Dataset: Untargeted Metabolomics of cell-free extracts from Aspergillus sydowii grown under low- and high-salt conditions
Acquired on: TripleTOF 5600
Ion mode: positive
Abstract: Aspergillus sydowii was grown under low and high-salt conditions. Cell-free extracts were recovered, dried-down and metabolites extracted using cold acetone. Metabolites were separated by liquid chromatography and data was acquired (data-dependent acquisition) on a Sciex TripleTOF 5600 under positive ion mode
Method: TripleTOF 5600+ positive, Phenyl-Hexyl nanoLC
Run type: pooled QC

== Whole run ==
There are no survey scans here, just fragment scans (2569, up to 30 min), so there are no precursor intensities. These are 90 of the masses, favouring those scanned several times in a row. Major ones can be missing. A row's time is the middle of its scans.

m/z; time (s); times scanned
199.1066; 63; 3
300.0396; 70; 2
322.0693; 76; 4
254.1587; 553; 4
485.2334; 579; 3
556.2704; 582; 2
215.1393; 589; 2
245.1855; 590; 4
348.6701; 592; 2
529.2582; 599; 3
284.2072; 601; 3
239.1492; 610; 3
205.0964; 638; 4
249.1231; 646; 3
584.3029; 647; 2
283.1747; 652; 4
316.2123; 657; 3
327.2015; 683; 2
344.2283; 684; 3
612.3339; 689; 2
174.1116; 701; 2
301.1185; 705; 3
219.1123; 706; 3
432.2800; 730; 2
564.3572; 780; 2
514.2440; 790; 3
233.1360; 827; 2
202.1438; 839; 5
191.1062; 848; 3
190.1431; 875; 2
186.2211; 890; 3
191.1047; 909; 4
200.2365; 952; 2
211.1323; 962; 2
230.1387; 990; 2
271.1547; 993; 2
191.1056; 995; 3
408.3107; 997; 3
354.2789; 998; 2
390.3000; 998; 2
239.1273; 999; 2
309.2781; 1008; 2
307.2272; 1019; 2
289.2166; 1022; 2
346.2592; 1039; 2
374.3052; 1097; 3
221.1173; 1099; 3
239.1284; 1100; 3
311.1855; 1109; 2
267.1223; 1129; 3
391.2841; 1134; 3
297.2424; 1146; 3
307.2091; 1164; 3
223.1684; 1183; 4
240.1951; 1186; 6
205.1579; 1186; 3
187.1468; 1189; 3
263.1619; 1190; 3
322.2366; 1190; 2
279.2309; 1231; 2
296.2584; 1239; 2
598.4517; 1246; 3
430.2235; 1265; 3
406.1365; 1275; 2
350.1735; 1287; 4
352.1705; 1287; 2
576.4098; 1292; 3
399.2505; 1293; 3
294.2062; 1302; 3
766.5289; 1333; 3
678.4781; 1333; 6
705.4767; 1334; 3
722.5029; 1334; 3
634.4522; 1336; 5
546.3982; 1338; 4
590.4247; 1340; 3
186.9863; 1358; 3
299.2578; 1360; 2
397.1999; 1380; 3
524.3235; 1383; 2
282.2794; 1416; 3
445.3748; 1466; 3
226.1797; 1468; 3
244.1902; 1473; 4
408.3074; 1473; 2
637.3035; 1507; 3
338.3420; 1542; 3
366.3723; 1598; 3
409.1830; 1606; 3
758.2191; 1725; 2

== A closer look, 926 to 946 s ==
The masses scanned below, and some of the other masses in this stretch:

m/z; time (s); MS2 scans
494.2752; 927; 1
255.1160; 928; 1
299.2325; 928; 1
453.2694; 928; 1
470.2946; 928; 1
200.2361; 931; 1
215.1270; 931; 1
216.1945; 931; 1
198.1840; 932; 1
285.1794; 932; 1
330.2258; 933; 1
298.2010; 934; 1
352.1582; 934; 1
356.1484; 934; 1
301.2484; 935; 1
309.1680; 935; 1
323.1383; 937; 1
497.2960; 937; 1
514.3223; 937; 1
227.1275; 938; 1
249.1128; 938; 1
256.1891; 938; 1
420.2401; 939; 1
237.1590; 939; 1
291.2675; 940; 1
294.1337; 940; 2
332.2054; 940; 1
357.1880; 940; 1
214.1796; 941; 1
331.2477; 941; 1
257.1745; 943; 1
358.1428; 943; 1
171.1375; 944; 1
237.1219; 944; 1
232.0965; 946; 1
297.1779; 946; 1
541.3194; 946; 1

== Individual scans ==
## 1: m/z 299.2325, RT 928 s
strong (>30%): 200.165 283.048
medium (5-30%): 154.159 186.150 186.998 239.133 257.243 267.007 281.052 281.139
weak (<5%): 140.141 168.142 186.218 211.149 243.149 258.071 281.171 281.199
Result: Probably not a sample metabolite as such: magnesium adduct ion, MgC18H31N2+. Estimated probability 0.62.

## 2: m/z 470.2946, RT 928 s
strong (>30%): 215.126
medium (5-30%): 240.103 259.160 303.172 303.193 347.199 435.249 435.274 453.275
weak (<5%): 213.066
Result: Ion formula C21H44NO10+; adduct and structure open. This scan alone may not settle the call.

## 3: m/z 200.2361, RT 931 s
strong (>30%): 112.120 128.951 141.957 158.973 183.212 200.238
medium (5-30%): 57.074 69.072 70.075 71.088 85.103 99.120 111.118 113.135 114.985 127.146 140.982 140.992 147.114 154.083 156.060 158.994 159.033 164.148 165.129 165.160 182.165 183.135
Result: Ion formula probably C13H30N+. This scan alone may not settle the call. Much of the strong signal is not assigned to this ion.

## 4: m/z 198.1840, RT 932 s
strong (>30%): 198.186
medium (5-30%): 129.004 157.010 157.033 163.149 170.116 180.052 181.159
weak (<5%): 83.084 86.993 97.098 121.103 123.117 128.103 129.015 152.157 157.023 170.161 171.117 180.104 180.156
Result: Ion formula C12H24NO+; adduct and structure open.

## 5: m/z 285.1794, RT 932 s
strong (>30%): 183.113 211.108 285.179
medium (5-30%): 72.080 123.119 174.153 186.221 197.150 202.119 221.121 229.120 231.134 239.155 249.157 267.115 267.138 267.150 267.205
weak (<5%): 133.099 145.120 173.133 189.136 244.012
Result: Ion formula probably C14H25N2O4+. Estimated probability 0.52.
Peaks:
- 72.080 C4H10N+
- 133.099 C5H13N2O2+
- 173.133 C13H17+
- 183.113 C9H15N2O2+
- 211.108 C10H15N2O3+ loss of C4H10O
- 229.120 C10H17N2O4+ loss of C4H8
- 231.134 C10H19N2O4+ loss of C4H6
- 285.179 C14H25N2O4+ (precursor)

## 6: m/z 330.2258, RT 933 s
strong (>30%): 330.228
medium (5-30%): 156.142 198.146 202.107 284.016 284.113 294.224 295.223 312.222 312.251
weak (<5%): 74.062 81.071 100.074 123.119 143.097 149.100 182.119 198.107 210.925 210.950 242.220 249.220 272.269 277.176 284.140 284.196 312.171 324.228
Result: Low-mass fragments fit 81.071 C6H9+, 74.062 C3H8NO+.

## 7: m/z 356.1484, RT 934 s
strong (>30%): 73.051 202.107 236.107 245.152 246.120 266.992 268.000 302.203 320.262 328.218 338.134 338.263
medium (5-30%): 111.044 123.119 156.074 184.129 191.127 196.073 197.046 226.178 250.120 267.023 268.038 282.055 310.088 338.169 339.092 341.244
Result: Ion formula probably C20H22NO5+.

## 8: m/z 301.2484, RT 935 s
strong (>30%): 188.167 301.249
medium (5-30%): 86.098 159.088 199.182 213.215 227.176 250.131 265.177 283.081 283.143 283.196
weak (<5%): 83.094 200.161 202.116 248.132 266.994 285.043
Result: Likely formula C16H32N2O3 ([M+H]+, ion C16H33N2O3+). Estimated probability 0.89. Class: Carboxylic acids and derivatives. This scan alone may not settle the call.
Peaks:
- 86.098 C5H12N+
- 188.167 C10H22NO2+
- 199.182 C11H23N2O+
- 227.176 C12H23N2O2+ loss of C4H10O
- 301.249 C16H33N2O3+ (precursor)

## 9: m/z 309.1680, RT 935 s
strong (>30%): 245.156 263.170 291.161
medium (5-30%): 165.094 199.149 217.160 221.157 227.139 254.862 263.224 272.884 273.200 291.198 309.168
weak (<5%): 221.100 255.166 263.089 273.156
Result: Likely formula C17H24O5 ([M+H]+, ion C17H25O5+). Estimated probability 0.84.
Peaks:
- 199.149 C15H19+
- 217.160 C15H21O+ loss of C2H4O4
- 245.156 C16H21O2+ loss of CH2O2 + H2O
- 291.161 C17H23O4+ loss of H2O
- 309.168 C17H25O5+ (precursor)

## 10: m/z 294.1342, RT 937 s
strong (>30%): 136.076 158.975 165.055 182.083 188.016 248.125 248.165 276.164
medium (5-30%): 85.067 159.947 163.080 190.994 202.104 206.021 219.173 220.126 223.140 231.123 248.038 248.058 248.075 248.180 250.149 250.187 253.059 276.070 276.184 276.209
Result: Likely formula C15H19NO5 ([M+H]+, ion C15H20NO5+).

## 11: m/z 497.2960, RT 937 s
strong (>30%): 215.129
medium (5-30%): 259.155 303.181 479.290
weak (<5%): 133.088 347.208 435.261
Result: Likely formula C23H44O11 ([M+H]+, ion C23H45O11+). Estimated probability 0.84.
Peaks:
- 133.088 C6H13O3+
- 215.129 C11H19O4+
- 259.155 C13H23O5+
- 303.181 C15H27O6+
- 347.208 C17H31O7+
- 435.261 C21H39O9+ loss of C2H6O2
- 479.290 C23H43O10+ loss of H2O
Chance of each structure for C23H44O11 [M+H]+:
- O=C(CCCCCCCC(=O)OCCOCCOCCOCCO)OCCOCCOCCO (in silico) (0.08)
- O=C(O)CCCCCCCC(=O)OCCOCCOCCOCCOCCOCCOCCO (in silico) (0.05)
- something else (0.87)

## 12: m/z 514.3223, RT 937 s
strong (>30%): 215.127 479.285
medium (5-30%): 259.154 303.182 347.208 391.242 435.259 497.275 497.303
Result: Appears at about the same time as scan 11, and the two masses fit one molecule, C23H44O11, as [M+H]+ there and [M+NH4]+ here. So this ion is probably C23H48NO11+.
Peaks:
- 215.127 C11H19O4+
- 259.154 C13H23O5+
- 435.259 C21H39O9+
- 479.285 C23H43O10+ loss of H2O + NH3
Chance of each structure for C23H44O11 [M+NH4]+:
- O=C(O)CCCCCCCC(=O)OCCOCCOCCOCCOCCOCCOCCO (in silico) (0.12)
- O=C(CCCCCCCC(=O)OCCOCCOCCOCCO)OCCOCCOCCO (in silico) (0.05)
- something else (0.83)

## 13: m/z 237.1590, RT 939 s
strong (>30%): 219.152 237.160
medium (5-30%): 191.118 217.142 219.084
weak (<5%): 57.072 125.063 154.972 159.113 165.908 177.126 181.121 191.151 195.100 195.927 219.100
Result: Ion formula C13H21N2O2+; adduct and structure open. This scan alone may not settle the call. Estimated probability 0.91.
Peaks:
- 159.113 C7H15N2O2+ loss of C6H6
- 181.121 C11H17O2+ loss of C2H4N2
- 191.118 C11H15N2O+ loss of C2H6O
- 219.152 C13H19N2O+ loss of H2O
- 237.160 C13H21N2O2+ (precursor)

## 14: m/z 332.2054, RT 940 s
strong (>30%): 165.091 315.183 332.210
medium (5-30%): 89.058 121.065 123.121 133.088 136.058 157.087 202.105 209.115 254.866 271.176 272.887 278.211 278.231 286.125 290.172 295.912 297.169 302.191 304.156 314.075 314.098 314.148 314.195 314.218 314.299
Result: Neutral losses: H2O to 314.195, H2O + NH3 to 297.169. Tentative formulas, best first: C16H30NO6+, score 0.80. If right, neutral C16H29NO6, [M+H]+. If C16H30NO6+: assigned product ions: 315.183 C16H27O6+, 314.195 C16H28NO5+, 297.169 C16H25O5+, 165.091 C10H13O2+, 157.087 C8H13O3+, 133.088 C6H13O3+, 121.065 C8H9O+.

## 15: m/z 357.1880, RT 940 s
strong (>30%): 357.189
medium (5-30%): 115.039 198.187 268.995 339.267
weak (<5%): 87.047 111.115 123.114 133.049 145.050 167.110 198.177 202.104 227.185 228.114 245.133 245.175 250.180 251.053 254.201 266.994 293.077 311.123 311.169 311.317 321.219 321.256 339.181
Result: Neutral losses: H2O to 339.181. Low-mass fragments fit 111.115 C8H15+.

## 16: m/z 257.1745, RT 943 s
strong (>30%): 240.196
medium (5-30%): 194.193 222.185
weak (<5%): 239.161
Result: Ion formula probably C14H25O4+. This scan alone may not settle the call. Much of the strong signal is not assigned to this ion.

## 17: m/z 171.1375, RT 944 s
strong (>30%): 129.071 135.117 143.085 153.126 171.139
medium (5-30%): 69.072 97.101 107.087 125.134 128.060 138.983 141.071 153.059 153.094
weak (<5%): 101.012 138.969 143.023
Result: Likely formula C10H18O2 ([M+H]+, ion C10H19O2+).

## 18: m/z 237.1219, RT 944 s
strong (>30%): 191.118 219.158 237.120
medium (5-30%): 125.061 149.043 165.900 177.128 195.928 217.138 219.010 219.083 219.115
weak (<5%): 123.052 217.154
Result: Neutral losses: CH2O2 to 191.118. Low-mass fragments fit 125.061 C7H9O2+.

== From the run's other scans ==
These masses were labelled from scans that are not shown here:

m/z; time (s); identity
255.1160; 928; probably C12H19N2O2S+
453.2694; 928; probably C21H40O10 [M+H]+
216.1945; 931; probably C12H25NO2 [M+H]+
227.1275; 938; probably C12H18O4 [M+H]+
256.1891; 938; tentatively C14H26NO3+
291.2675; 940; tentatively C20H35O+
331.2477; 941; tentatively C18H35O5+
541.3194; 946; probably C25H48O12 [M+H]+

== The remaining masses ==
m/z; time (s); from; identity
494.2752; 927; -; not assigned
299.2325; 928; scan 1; probably a magnesium adduct ion
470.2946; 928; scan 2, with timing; probably [M+NH4]+ of the molecule that gives 453.2694 (C21H40O10)
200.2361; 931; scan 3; tentatively C13H30N+ (the spectrum may be mixed)
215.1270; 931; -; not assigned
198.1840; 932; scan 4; probably C12H24NO+
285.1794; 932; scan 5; tentatively C14H25N2O4+
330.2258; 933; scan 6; not assigned
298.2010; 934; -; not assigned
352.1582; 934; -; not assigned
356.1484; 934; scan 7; tentatively C20H22NO5+
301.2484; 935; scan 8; probably C16H32N2O3 [M+H]+
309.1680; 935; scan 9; probably C17H24O5 [M+H]+
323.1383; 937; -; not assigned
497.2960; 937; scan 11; probably C23H44O11 [M+H]+
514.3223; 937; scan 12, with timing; probably [M+NH4]+ of the molecule that gives 497.2960 (C23H44O11)
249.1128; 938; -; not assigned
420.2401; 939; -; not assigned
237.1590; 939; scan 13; probably C13H21N2O2+
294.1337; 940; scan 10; probably C15H19NO5 [M+H]+
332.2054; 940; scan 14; not assigned
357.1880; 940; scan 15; not assigned
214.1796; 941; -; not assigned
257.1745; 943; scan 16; tentatively C14H25O4+ (the spectrum may be mixed)
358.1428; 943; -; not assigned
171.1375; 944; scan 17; probably C10H18O2 [M+H]+
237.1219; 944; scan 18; not assigned
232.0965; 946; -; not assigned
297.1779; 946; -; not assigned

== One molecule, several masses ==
- At 928 s, 2 masses probably come from one molecule, C21H40O10: 453.2694 [M+H]+ and 470.2946 [M+NH4]+.
- At 937 s, 2 masses probably come from one molecule, C23H44O11: 497.2960 [M+H]+ and 514.3223 [M+NH4]+.